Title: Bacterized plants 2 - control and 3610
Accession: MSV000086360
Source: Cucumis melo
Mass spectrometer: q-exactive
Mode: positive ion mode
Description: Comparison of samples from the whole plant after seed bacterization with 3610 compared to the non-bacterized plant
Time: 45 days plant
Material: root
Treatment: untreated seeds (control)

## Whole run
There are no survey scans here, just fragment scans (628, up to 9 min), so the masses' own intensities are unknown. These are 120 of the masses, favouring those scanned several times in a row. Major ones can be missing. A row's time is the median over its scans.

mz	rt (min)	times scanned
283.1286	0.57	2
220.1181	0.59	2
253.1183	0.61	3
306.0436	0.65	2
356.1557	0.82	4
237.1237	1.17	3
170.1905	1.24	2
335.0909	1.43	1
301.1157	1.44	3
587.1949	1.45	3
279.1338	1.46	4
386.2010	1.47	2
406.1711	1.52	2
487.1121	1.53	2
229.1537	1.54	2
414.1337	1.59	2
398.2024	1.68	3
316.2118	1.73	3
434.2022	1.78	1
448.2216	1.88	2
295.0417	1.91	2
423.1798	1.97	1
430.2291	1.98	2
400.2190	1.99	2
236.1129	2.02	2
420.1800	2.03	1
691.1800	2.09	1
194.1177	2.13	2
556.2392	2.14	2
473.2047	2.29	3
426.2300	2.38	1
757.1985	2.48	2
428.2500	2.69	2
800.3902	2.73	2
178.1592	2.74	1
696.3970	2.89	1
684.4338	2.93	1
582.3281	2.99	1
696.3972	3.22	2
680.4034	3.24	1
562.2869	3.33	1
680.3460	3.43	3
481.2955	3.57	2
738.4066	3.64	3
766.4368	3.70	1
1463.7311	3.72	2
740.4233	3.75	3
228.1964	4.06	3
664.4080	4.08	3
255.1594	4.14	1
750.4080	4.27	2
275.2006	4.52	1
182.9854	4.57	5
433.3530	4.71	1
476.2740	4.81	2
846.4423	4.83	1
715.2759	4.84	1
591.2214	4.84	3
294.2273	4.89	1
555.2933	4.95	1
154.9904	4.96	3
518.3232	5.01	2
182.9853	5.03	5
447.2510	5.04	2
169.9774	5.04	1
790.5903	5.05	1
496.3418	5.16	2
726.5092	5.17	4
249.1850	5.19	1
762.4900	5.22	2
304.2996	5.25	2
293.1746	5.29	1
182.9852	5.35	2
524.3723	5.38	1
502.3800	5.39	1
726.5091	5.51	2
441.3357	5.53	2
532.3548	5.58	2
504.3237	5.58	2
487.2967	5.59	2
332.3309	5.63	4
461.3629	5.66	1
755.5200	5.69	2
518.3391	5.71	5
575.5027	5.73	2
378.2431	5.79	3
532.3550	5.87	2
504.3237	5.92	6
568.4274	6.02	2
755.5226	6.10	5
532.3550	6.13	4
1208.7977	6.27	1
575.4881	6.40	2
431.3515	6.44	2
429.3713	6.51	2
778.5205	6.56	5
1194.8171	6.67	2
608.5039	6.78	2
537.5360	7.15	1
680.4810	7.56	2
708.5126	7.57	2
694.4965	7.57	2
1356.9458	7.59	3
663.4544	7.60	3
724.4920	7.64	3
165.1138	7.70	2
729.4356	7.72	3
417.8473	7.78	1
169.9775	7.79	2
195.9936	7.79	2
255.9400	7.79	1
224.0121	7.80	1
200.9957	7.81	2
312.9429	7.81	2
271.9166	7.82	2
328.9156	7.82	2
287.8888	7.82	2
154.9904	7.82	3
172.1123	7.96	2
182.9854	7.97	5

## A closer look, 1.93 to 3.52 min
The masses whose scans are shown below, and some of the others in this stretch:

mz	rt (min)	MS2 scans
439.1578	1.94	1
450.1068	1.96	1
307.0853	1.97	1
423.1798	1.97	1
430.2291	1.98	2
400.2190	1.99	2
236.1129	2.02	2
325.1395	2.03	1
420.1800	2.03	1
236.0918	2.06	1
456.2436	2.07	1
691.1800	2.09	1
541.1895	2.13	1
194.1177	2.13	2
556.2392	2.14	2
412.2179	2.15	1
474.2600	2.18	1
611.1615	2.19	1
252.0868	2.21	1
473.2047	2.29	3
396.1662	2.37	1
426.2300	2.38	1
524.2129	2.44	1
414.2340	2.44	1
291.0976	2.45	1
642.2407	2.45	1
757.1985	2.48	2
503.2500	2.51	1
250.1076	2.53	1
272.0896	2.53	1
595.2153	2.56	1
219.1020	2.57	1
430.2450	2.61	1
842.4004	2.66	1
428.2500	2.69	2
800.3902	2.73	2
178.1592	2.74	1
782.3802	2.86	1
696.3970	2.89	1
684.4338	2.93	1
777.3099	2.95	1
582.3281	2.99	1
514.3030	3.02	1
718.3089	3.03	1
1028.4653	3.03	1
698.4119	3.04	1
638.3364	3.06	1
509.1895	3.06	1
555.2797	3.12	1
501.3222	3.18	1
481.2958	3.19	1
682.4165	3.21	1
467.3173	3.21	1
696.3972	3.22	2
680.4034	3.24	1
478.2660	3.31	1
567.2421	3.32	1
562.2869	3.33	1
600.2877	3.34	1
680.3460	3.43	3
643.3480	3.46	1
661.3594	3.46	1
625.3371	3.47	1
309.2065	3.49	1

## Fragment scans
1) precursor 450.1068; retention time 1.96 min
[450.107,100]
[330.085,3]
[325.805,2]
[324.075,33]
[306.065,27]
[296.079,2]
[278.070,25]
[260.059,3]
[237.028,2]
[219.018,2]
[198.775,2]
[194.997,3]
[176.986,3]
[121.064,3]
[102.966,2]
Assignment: Tentative formulas, best first: C17H24NO11S+ 0.58. If C17H24NO11S+: assigned ions: 330.085 C10H20NO9S+, 324.075 C11H18NO8S+, 306.065 C11H16NO7S+, 296.079 C10H18NO7S+, 278.070 C10H16NO6S+, 260.059 C10H14NO5S+, 219.018 C4H11O8S+, 176.986 C5H5O5S+, 121.064 C8H9O+. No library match.

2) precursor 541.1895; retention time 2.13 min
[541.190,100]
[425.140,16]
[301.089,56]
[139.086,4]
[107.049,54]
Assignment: Likely formula C23H34O13 ([M+Na]+, ion C23H34NaO13+). This scan alone may not settle the call. Confidence 0.92.
Annotated peaks:
  m/z 107.049 C7H7O+
  m/z 301.089 C11H18NaO8+
  m/z 425.140 C18H26NaO10+
  m/z 541.190 precursor

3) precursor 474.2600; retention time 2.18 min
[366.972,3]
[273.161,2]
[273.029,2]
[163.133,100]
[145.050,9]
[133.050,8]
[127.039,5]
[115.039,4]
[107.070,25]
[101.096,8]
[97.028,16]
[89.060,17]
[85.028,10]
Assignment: Tentative formulas, best first: C21H42NNaO7P+ 0.62; C25H36N3O6+ 0.21; C23H41NO7P+ 0.10. Top candidate: [M+Na]+ of C21H42NO7P. If C21H42NNaO7P+: fragments: 163.133 C8H19O3+, 145.050 C6H9O4+, 133.050 C5H9O4+, 127.039 C6H7O3+, 115.039 C5H7O3+, 107.070 C4H11O3+, 101.096 C6H13O+, 97.028 C5H5O2+, 89.060 C4H9O2+, 85.028 C4H5O2+. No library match.

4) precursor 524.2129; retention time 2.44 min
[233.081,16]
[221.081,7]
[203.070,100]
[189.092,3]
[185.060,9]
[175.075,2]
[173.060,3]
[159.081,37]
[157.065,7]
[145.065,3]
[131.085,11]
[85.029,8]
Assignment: Likely formula C25H30O11 ([M+NH4]+, ion C25H34NO11+). Confidence 0.99.
Annotated peaks:
  m/z 85.029 C4H5O2+
  m/z 131.085 C10H11+
  m/z 157.065 C11H9O+
  m/z 159.081 C11H11O+
  m/z 185.060 C12H9O2+
  m/z 203.070 C12H11O3+
  m/z 221.081 C12H13O4+
  m/z 233.081 C13H13O4+

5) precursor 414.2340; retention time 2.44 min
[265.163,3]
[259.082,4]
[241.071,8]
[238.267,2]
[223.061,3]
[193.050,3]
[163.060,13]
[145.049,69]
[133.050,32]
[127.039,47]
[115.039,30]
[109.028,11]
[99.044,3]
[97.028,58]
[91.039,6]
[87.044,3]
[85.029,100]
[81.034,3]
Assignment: Likely formula C17H32O10 ([M+NH4]+, ion C17H36NO10+). Confidence 1.00. Likely class: Fatty Acyls.
Possible structures for C17H32O10 [M+NH4]+ (probability):
  0.42 hexyl 6-O-pentopyranosylhexopyranoside, CCCCCCOC1OC(COC2OCC(O)C(O)C2O)C(O)C(O)C1O
  0.09 1-Hexanol arabinosylglucoside, CCCCCCOC1OC(COC2OC(CO)C(O)C2O)C(O)C(O)C1O
  0.49 other
Annotated peaks:
  m/z 85.029 C4H5O2+
  m/z 91.039 C3H7O3+
  m/z 97.028 C5H5O2+
  m/z 109.028 C6H5O2+
  m/z 115.039 C5H7O3+
  m/z 127.039 C6H7O3+
  m/z 133.050 C5H9O4+
  m/z 145.049 C6H9O4+
  m/z 163.060 C6H11O5+

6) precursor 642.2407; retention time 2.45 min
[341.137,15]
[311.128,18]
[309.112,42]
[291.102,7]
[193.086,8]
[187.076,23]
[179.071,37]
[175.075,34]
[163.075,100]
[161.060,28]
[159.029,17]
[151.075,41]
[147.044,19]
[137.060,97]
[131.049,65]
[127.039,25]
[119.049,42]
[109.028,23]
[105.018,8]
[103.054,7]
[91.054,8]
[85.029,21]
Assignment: Likely formula C29H36O15 ([M+NH4]+, ion C29H40NO15+). Confidence 0.99.
Possible structures for C29H36O15 [M+NH4]+ (probability):
  0.06 COc1cc(C=CCO)ccc1OC(CO)C(O)c1ccc(OC2OC(COC(=O)CC(=O)O)C(O)C(O)C2O)c(OC)c1 (in silico)
  0.04 COc1cc(C(OC2OC(COC(=O)CC(=O)O)C(O)C(O)C2O)C(CO)Oc2ccc(C=CCO)cc2OC)ccc1O (in silico)
  0.90 other
Annotated peaks:
  m/z 85.029 C4H5O2+
  m/z 91.054 C7H7+
  m/z 103.054 C8H7+
  m/z 105.018 C3H5O4+
  m/z 109.028 C6H5O2+
  m/z 119.049 C8H7O+
  m/z 127.039 C6H7O3+
  m/z 131.049 C9H7O+
  m/z 137.060 C8H9O2+
  m/z 147.044 C9H7O2+
  m/z 151.075 C9H11O2+
  m/z 159.029 C6H7O5+
  m/z 161.060 C10H9O2+
  m/z 163.075 C10H11O2+
  m/z 175.075 C11H11O2+
  m/z 179.071 C10H11O3+
  m/z 187.076 C12H11O2+
  m/z 193.086 C11H13O3+
  m/z 291.102 C19H15O3+
  m/z 309.112 C19H17O4+
  m/z 311.128 C19H19O4+
  m/z 341.137 C20H21O5+

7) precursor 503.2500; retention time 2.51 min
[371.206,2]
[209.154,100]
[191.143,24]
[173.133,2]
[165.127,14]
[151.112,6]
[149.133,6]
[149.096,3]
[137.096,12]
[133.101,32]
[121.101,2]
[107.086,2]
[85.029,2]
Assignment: Tentatively CC1=C(C=CC(C)OC2OC(COC3OCC(O)C(O)C3O)C(O)C(O)C2O)C(C)(C)CC(=O)C1 or a related isomer (C24H38O11, [M+H]+). Confidence 0.50. Likely class: Fatty Acyls.
Possible structures for C24H38O11 [M+H]+ (probability):
  0.25 CC1=C(C=CC(C)OC2OC(COC3OCC(O)C(O)C3O)C(O)C(O)C2O)C(C)(C)CC(=O)C1
  0.07 CC1=CC(=O)CC(C)(C)C1C=CC(C)OC1OC(COC2OC(CO)C(O)C2O)C(O)C(O)C1O
  0.05 CC1=C(C=CC(C)OC2OC(CO)C(O)C(O)C2OC2OCC(O)(CO)C2O)C(C)(C)CC(=O)C1
  0.03 3-Oxo-alpha-ionol 9-[apiosyl-(1->6)-glucoside], CC1=CC(=O)CC(C)(C)C1C=CC(C)OC1OC(COC2OCC(O)(CO)C2O)C(O)C(O)C1O
  0.60 other
Annotated peaks:
  m/z 133.101 C10H13+
  m/z 137.096 C9H13O+
  m/z 149.133 C11H17+
  m/z 151.112 C10H15O+
  m/z 165.127 C11H17O+
  m/z 191.143 C13H19O+
  m/z 209.154 C13H21O2+

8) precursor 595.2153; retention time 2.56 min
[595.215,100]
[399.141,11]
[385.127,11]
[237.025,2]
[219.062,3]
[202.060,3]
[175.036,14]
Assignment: Likely formula C30H36O11 ([M+Na]+, ion C30H36NaO11+). Confidence 0.98.
Possible structures for C30H36O11 [M+Na]+ (probability):
  0.13 COc1cc(C(O)C(CO)Oc2ccc(C(O)C(CO)Oc3ccc(C=CCO)cc3OC)cc2OC)ccc1O (in silico)
  0.06 COc1cc(C(O)C(CO)Oc2c(OC)cc(C3Oc4c(O)cc(CCCO)cc4C3CO)cc2OC)ccc1O (in silico)
  0.03 COc1cc(C(O)C(CO)Oc2ccc(C3OC(c4ccc(O)c(OC)c4)C(CO)C3CO)cc2OC)ccc1O
  0.03 COc1ccc(C(O)C(CO)Oc2c(OC)cc(C3Oc4c(O)cc(CCCO)cc4C3CO)cc2OC)cc1O
  0.75 other
Annotated peaks:
  m/z 175.036 C8H8NaO3+
  m/z 202.060 C10H11NaO3+•
  m/z 219.062 C10H12NaO4+
  m/z 237.025 C7H9O9+
  m/z 399.141 C20H24NaO7+
  m/z 595.215 precursor

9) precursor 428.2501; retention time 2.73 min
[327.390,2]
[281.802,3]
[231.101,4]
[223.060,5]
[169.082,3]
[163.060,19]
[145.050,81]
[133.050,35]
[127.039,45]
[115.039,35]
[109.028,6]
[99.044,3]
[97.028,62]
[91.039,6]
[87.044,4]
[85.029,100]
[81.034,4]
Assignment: Likely formula C18H34O10 ([M+NH4]+, ion C18H38NO10+). Confidence 1.00. Likely class: Fatty Acyls.
Annotated peaks:
  m/z 85.029 C4H5O2+
  m/z 91.039 C3H7O3+
  m/z 97.028 C5H5O2+
  m/z 109.028 C6H5O2+
  m/z 115.039 C5H7O3+
  m/z 127.039 C6H7O3+
  m/z 133.050 C5H9O4+
  m/z 145.050 C6H9O4+
  m/z 163.060 C6H11O5+
  m/z 223.060 C11H11O5+

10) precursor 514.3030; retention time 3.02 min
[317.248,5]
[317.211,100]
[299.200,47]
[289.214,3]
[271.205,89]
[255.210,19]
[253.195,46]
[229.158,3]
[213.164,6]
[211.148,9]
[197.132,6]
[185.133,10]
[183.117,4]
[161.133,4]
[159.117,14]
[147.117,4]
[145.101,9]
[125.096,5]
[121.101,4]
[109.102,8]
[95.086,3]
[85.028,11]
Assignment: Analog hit: a known compound | CC1(CCOC2OC(CO)C(O)C(O)C2O)CCC23OC2(C1)C(O)CC1C(C)(C(=O)O)CCCC13C | [M+NH4]+ | delta -18.0106 | -H2O. Ion formula C26H44NO9+. The formula is firmer than the structure.
Annotated peaks:
  m/z 85.028 C4H5O2+
  m/z 95.086 C7H11+
  m/z 109.102 C8H13+
  m/z 121.101 C9H13+
  m/z 125.096 C8H13O+
  m/z 145.101 C11H13+
  m/z 147.117 C11H15+
  m/z 159.117 C12H15+
  m/z 161.133 C12H17+
  m/z 183.117 C14H15+
  m/z 185.133 C14H17+
  m/z 197.132 C15H17+
  m/z 211.148 C16H19+
  m/z 253.195 C19H25+
  m/z 255.210 C19H27+
  m/z 271.205 C19H27O+
  m/z 317.211 C20H29O3+

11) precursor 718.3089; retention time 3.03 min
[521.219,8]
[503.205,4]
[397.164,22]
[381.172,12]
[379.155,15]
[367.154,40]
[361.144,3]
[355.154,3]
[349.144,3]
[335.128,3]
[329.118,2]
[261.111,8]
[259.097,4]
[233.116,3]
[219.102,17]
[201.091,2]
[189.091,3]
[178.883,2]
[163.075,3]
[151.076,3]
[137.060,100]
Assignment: Likely formula C36H44O14 ([M+NH4]+, ion C36H48NO14+). Confidence 0.98.
Annotated peaks:
  m/z 137.060 C8H9O2+
  m/z 219.102 C13H15O3+
  m/z 259.097 C15H15O4+
  m/z 261.111 C15H17O4+
  m/z 367.154 C22H23O5+
  m/z 379.155 C23H23O5+
  m/z 397.164 C23H25O6+

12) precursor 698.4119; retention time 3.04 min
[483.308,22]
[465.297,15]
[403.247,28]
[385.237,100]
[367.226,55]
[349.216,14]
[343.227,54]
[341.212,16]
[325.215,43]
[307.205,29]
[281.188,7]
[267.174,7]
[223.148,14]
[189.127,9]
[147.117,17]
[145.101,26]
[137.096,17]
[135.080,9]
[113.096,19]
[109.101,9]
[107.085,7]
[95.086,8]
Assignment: Likely formula C36H56O12 ([M+NH4]+, ion C36H60NO12+). Confidence 0.98. Likely class: Steroids and steroid derivatives.
Possible structures for C36H56O12 [M+NH4]+ (probability):
  0.11 CC(C)(O)C=CC(O)C(C)(O)C1C(O)CC2(C)C3CC=C4C(CC(OC5OC(CO)C(O)C(O)C5O)C(=O)C4(C)C)C3(C)C(=O)CC12C (in silico)
  0.06 CC1(C)C(=O)C(OC2OC(CO)C(O)C(O)C2O)CC2C1=CCC1C2(C)C(=O)CC2(C)C(C3(C)OC(C(C)(C)O)CC3O)C(O)CC12C
  0.04 CC(=CC1CC(C)(O)C2C(CC3(C)C4C(O)C=C5C(CC(OC6OC(CO)C(O)C(O)C6O)C(O)C5(C)C)C4(C)C(=O)CC23C)O1)CO
  0.79 other
Annotated peaks:
  m/z 95.086 C7H11+
  m/z 107.085 C8H11+
  m/z 109.101 C8H13+
  m/z 113.096 C7H13O+
  m/z 135.080 C9H11O+
  m/z 137.096 C9H13O+
  m/z 145.101 C11H13+
  m/z 147.117 C11H15+
  m/z 189.127 C13H17O+
  m/z 223.148 C17H19+
  m/z 267.174 C19H23O+
  m/z 307.205 C22H27O+
  m/z 325.215 C22H29O2+
  m/z 341.212 C22H29O3+
  m/z 343.227 C22H31O3+
  m/z 349.216 C24H29O2+
  m/z 367.226 C24H31O3+
  m/z 385.237 C24H33O4+
  m/z 403.247 C24H35O5+

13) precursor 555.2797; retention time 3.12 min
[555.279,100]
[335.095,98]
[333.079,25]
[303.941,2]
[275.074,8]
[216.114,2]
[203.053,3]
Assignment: Likely formula C26H44O11 ([M+Na]+, ion C26H44NaO11+). Confidence 0.87.
Annotated peaks:
  m/z 275.074 C9H16NaO8+
  m/z 333.079 C11H18NaO10+
  m/z 335.095 C11H20NaO10+
  m/z 555.279 precursor

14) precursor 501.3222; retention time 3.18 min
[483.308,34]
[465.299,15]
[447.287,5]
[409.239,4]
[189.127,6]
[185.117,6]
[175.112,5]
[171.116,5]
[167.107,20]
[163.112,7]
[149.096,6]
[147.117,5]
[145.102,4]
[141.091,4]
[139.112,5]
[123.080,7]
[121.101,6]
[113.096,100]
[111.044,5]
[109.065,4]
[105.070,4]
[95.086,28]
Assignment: The ion is C30H45O6+. Confidence 1.00. Likely class: Steroids and steroid derivatives. Possibly formed in the source.
Annotated peaks:
  m/z 95.086 C7H11+
  m/z 105.070 C8H9+
  m/z 109.065 C7H9O+
  m/z 111.044 C6H7O2+
  m/z 113.096 C7H13O+
  m/z 121.101 C9H13+
  m/z 123.080 C8H11O+
  m/z 139.112 C9H15O+
  m/z 141.091 C8H13O2+
  m/z 145.102 C11H13+
  m/z 147.117 C11H15+
  m/z 149.096 C10H13O+
  m/z 163.112 C11H15O+
  m/z 167.107 C10H15O2+
  m/z 171.116 C13H15+
  m/z 175.112 C12H15O+
  m/z 185.117 C10H17O3+
  m/z 189.127 C13H17O+
  m/z 447.287 C30H39O3+
  m/z 465.299 C30H41O4+
  m/z 483.308 C30H43O5+

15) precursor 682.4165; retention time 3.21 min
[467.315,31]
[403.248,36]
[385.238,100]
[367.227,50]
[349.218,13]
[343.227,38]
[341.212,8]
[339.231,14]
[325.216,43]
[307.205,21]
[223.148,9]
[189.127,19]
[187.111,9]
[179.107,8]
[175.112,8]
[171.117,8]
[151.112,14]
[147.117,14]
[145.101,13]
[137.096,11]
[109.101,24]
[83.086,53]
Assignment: Likely formula C36H56O11 ([M+NH4]+, ion C36H60NO11+). Confidence 0.99. Likely class: Steroids and steroid derivatives.
Annotated peaks:
  m/z 83.086 C6H11+
  m/z 109.101 C8H13+
  m/z 137.096 C9H13O+
  m/z 145.101 C11H13+
  m/z 147.117 C11H15+
  m/z 151.112 C10H15O+
  m/z 171.117 C13H15+
  m/z 175.112 C12H15O+
  m/z 179.107 C11H15O2+
  m/z 187.111 C13H15O+
  m/z 189.127 C13H17O+
  m/z 223.148 C17H19+
  m/z 307.205 C22H27O+
  m/z 325.216 C22H29O2+
  m/z 339.231 C23H31O2+
  m/z 341.212 C22H29O3+
  m/z 343.227 C22H31O3+
  m/z 349.218 C24H29O2+
  m/z 367.227 C24H31O3+
  m/z 385.238 C24H33O4+
  m/z 403.248 C24H35O5+

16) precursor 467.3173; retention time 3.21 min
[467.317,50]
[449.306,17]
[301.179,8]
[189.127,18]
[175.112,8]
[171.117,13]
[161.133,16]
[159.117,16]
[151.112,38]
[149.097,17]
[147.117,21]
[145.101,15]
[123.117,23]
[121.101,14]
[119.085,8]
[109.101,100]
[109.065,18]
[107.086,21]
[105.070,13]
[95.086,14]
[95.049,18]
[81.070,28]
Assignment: The ion is C30H43O4+. Possibly formed in the source. Confidence 0.97.
Annotated peaks:
  m/z 81.070 C6H9+
  m/z 95.049 C6H7O+
  m/z 95.086 C7H11+
  m/z 105.070 C8H9+
  m/z 107.086 C8H11+
  m/z 109.065 C7H9O+
  m/z 109.101 C8H13+
  m/z 119.085 C9H11+
  m/z 121.101 C9H13+
  m/z 123.117 C9H15+
  m/z 145.101 C11H13+
  m/z 147.117 C11H15+
  m/z 149.097 C10H13O+
  m/z 151.112 C10H15O+
  m/z 159.117 C12H15+
  m/z 161.133 C12H17+
  m/z 171.117 C13H15+
  m/z 175.112 C12H15O+
  m/z 189.127 C13H17O+
  m/z 301.179 C19H25O3+
  m/z 449.306 C30H41O3+
  m/z 467.317 precursor

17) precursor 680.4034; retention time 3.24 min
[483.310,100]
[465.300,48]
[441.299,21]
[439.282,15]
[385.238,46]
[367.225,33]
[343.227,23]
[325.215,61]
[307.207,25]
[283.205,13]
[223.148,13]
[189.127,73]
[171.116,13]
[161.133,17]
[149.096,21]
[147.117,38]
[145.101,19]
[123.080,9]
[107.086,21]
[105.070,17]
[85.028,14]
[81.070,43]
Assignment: Likely formula C36H54O11 ([M+NH4]+, ion C36H58NO11+). Confidence 0.93. Likely class: Steroids and steroid derivatives.
Annotated peaks:
  m/z 81.070 C6H9+
  m/z 85.028 C4H5O2+
  m/z 105.070 C8H9+
  m/z 107.086 C8H11+
  m/z 123.080 C8H11O+
  m/z 145.101 C11H13+
  m/z 147.117 C11H15+
  m/z 149.096 C10H13O+
  m/z 161.133 C12H17+
  m/z 171.116 C13H15+
  m/z 189.127 C13H17O+
  m/z 223.148 C17H19+
  m/z 283.205 C20H27O+
  m/z 307.207 C22H27O+
  m/z 325.215 C22H29O2+
  m/z 343.227 C22H31O3+
  m/z 367.225 C24H31O3+
  m/z 385.238 C24H33O4+
  m/z 439.282 C28H39O4+
  m/z 441.299 C28H41O4+
  m/z 483.310 C30H43O5+

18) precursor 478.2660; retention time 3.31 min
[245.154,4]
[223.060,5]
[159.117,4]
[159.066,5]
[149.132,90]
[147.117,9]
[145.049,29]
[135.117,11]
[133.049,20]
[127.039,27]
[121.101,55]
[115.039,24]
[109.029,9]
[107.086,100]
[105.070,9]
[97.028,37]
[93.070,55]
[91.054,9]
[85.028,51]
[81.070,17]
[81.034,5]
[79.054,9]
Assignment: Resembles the [M+NH4]+ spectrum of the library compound (CC1(C)C2CC=C(COC3OC(COC4OCC(O)(CO)C4O)C(O)C(O)C3O)C1C2, m/z 464.2490); the precursor differs by +CH2. So [M+NH4]+ of C22H36O10. Treat the relationship as a lead only.
Annotated peaks:
  m/z 79.054 C6H7+
  m/z 81.034 C5H5O+
  m/z 81.070 C6H9+
  m/z 85.028 C4H5O2+
  m/z 91.054 C7H7+
  m/z 93.070 C7H9+
  m/z 97.028 C5H5O2+
  m/z 105.070 C8H9+
  m/z 107.086 C8H11+
  m/z 109.029 C6H5O2+
  m/z 115.039 C5H7O3+
  m/z 121.101 C9H13+
  m/z 127.039 C6H7O3+
  m/z 133.049 C5H9O4+
  m/z 135.117 C10H15+
  m/z 145.049 C6H9O4+
  m/z 147.117 C11H15+
  m/z 149.132 C11H17+
  m/z 159.066 C7H11O4+
  m/z 159.117 C12H15+

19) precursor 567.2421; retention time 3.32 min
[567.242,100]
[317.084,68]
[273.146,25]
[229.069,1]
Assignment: Likely formula C26H40O12 ([M+Na]+, ion C26H40NaO12+). Confidence 1.00.
Annotated peaks:
  m/z 273.146 C15H22NaO3+
  m/z 317.084 C11H18NaO9+
  m/z 567.242 precursor

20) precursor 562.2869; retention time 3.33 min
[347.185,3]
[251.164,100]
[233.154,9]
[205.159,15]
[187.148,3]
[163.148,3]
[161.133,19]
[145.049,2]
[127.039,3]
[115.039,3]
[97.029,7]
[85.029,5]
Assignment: Appears at about the same time as scan 19, and the two masses fit one molecule, C26H40O12, as [M+Na]+ there and [M+NH4]+ here. So this ion is probably C26H44NO12+.
Annotated peaks:
  m/z 85.029 C4H5O2+
  m/z 97.029 C5H5O2+
  m/z 161.133 C12H17+
  m/z 205.159 C14H21O+
  m/z 233.154 C15H21O2+
  m/z 251.164 C15H23O3+

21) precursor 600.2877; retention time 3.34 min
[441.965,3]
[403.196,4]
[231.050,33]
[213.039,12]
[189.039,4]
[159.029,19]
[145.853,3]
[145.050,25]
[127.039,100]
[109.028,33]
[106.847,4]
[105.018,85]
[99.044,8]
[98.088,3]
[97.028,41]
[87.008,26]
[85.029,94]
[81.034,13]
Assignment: Likely formula C25H42O15 ([M+NH4]+, ion C25H46NO15+). Confidence 0.99.
Annotated peaks:
  m/z 81.034 C5H5O+
  m/z 85.029 C4H5O2+
  m/z 87.008 C3H3O3+
  m/z 97.028 C5H5O2+
  m/z 99.044 C5H7O2+
  m/z 105.018 C3H5O4+
  m/z 109.028 C6H5O2+
  m/z 127.039 C6H7O3+
  m/z 145.050 C6H9O4+
  m/z 159.029 C6H7O5+
  m/z 213.039 C9H9O6+
  m/z 231.050 C9H11O7+
  m/z 403.196 C19H31O9+

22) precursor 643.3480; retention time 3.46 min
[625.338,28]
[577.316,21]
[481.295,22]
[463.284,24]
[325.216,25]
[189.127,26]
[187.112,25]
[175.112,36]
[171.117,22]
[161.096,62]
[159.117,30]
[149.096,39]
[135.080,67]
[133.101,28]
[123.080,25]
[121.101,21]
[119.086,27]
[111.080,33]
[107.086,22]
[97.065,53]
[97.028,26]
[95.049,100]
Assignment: The ion is C36H51O10+. Confidence 0.94. Likely class: Steroids and steroid derivatives.
Annotated peaks:
  m/z 95.049 C6H7O+
  m/z 97.028 C5H5O2+
  m/z 97.065 C6H9O+
  m/z 107.086 C8H11+
  m/z 111.080 C7H11O+
  m/z 119.086 C9H11+
  m/z 121.101 C9H13+
  m/z 123.080 C8H11O+
  m/z 133.101 C10H13+
  m/z 135.080 C9H11O+
  m/z 149.096 C10H13O+
  m/z 159.117 C12H15+
  m/z 161.096 C11H13O+
  m/z 171.117 C13H15+
  m/z 175.112 C12H15O+
  m/z 187.112 C13H15O+
  m/z 189.127 C13H17O+
  m/z 325.216 C22H29O2+
  m/z 463.284 C30H39O4+
  m/z 481.295 C30H41O5+
  m/z 577.316 C35H45O7+
  m/z 625.338 C36H49O9+

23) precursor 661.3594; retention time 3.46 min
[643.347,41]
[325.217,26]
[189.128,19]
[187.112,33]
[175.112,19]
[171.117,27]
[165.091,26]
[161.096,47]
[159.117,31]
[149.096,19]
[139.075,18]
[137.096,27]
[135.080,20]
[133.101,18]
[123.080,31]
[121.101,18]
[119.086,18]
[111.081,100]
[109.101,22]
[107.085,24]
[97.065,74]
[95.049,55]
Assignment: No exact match. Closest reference: 3-Epi-Isocucurbitacin D, CC(C)(O)C=CC(=O)C(C)(O)C1C(O)CC2(C)C3CC=C4C(CC(=O)C(O)C4(C)C)C3(C)C(=O)CC12C ([M+H-H2O]+ 499.3054), shifted by +162.0528 (+C6H10O5). Ion formula C36H53O11+. The scaffold is a hypothesis.
Annotated peaks:
  m/z 95.049 C6H7O+
  m/z 97.065 C6H9O+
  m/z 107.085 C8H11+
  m/z 109.101 C8H13+
  m/z 111.081 C7H11O+
  m/z 119.086 C9H11+
  m/z 121.101 C9H13+
  m/z 123.080 C8H11O+
  m/z 133.101 C10H13+
  m/z 135.080 C9H11O+
  m/z 137.096 C9H13O+
  m/z 139.075 C8H11O2+
  m/z 149.096 C10H13O+
  m/z 159.117 C12H15+
  m/z 161.096 C11H13O+
  m/z 165.091 C10H13O2+
  m/z 171.117 C13H15+
  m/z 175.112 C12H15O+
  m/z 187.112 C13H15O+
  m/z 189.128 C13H17O+
  m/z 325.217 C22H29O2+
  m/z 643.347 C36H51O10+

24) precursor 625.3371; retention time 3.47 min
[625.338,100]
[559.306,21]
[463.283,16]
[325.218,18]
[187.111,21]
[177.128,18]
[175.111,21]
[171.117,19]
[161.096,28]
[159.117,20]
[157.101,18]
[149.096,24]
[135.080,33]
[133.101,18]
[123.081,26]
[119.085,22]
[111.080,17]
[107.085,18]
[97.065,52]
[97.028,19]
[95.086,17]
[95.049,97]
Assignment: The ion is C36H49O9+. Confidence 0.91.
Annotated peaks:
  m/z 95.049 C6H7O+
  m/z 95.086 C7H11+
  m/z 97.028 C5H5O2+
  m/z 97.065 C6H9O+
  m/z 107.085 C8H11+
  m/z 111.080 C7H11O+
  m/z 119.085 C9H11+
  m/z 123.081 C8H11O+
  m/z 133.101 C10H13+
  m/z 135.080 C9H11O+
  m/z 149.096 C10H13O+
  m/z 157.101 C12H13+
  m/z 159.117 C12H15+
  m/z 161.096 C11H13O+
  m/z 171.117 C13H15+
  m/z 175.111 C12H15O+
  m/z 177.128 C12H17O+
  m/z 187.111 C13H15O+
  m/z 325.218 C22H29O2+
  m/z 463.283 C30H39O4+
  m/z 559.306 C35H43O6+
  m/z 625.338 precursor

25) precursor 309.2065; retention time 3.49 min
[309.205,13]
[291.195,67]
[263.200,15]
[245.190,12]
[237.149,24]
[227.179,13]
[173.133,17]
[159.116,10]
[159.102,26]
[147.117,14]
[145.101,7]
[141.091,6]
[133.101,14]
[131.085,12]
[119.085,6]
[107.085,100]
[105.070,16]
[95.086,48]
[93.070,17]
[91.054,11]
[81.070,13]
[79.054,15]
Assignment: The ion is C18H29O4+. Confidence 0.98.
Annotated peaks:
  m/z 79.054 C6H7+
  m/z 81.070 C6H9+
  m/z 91.054 C7H7+
  m/z 93.070 C7H9+
  m/z 95.086 C7H11+
  m/z 105.070 C8H9+
  m/z 107.085 C8H11+
  m/z 119.085 C9H11+
  m/z 131.085 C10H11+
  m/z 133.101 C10H13+
  m/z 141.091 C8H13O2+
  m/z 145.101 C11H13+
  m/z 147.117 C11H15+
  m/z 159.102 C8H15O3+
  m/z 159.116 C12H15+
  m/z 173.133 C13H17+
  m/z 227.179 C17H23+
  m/z 237.149 C14H21O3+
  m/z 245.190 C17H25O+
  m/z 263.200 C17H27O2+
  m/z 291.195 C18H27O3+
  m/z 309.205 precursor

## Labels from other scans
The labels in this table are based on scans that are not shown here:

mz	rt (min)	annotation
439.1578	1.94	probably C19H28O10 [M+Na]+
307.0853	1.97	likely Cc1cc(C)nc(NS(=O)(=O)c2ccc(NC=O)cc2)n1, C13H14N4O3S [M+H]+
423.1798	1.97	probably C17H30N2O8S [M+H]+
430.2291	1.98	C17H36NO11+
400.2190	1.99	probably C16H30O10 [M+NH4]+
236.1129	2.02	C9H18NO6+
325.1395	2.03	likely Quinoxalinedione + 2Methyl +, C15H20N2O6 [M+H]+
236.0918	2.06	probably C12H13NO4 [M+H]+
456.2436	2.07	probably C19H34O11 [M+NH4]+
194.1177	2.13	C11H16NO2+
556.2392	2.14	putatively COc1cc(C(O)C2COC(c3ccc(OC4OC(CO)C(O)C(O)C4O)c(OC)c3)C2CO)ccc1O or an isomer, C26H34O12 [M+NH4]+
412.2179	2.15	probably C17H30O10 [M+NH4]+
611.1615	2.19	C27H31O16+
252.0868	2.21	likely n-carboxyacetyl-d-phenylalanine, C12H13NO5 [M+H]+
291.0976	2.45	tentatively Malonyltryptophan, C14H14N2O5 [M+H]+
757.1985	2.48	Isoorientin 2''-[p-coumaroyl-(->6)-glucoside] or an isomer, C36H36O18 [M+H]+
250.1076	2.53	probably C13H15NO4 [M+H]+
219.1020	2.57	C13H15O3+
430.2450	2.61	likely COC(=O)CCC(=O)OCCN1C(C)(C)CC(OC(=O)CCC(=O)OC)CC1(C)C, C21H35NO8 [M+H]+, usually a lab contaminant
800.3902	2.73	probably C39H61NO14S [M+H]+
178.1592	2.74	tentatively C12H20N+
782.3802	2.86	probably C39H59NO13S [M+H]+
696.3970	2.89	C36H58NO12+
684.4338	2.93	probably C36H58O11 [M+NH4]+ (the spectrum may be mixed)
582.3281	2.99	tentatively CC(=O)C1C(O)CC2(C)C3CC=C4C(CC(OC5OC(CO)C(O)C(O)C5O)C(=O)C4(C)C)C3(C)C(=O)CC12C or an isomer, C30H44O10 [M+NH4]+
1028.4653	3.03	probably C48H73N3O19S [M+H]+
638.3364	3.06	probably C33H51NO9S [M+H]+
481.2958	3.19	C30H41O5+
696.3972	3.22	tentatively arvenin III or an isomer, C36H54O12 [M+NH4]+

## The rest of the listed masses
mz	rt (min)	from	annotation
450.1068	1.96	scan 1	unknown
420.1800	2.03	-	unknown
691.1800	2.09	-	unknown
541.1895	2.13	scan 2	probably C23H34O13 [M+Na]+
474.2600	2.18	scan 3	unknown
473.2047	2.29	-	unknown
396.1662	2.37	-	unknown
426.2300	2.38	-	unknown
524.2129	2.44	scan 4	probably C25H30O11 [M+NH4]+
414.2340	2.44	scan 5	probably C17H32O10 [M+NH4]+
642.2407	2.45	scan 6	probably C29H36O15 [M+NH4]+
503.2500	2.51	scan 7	tentatively CC1=C(C=CC(C)OC2OC(COC3OCC(O)C(O)C3O)C(O)C(O)C2O)C(C)(C)CC(=O)C1 or an isomer, C24H38O11 [M+H]+
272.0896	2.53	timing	probably [M+Na]+ of the molecule that gives 250.1076 (C13H15NO4)
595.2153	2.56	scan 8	probably C30H36O11 [M+Na]+
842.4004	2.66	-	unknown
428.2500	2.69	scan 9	probably C18H34O10 [M+NH4]+
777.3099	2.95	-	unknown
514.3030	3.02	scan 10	C26H44NO9+
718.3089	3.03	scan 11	probably C36H44O14 [M+NH4]+
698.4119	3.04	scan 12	probably C36H56O12 [M+NH4]+
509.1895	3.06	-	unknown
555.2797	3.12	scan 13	probably C26H44O11 [M+Na]+
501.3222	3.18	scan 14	C30H45O6+
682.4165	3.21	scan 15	probably C36H56O11 [M+NH4]+
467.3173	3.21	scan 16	C30H43O4+
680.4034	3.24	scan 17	probably C36H54O11 [M+NH4]+
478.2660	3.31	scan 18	probably C22H36O10 [M+NH4]+
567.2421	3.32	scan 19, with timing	probably [M+Na]+ of the molecule that gives 562.2869 (C26H40O12)
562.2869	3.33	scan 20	probably C26H40O12 [M+NH4]+
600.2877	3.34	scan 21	probably C25H42O15 [M+NH4]+
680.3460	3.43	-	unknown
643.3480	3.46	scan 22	C36H51O10+
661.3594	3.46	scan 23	C36H53O11+
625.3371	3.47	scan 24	C36H49O9+
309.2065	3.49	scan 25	C18H29O4+

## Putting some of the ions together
- At 2.53 min, 2 masses probably come from one molecule, C13H15NO4: 250.1076 [M+H]+ and 272.0896 [M+Na]+.
- At 3.33 min, 2 masses probably come from one molecule, C26H40O12: 562.2869 [M+NH4]+ and 567.2421 [M+Na]+.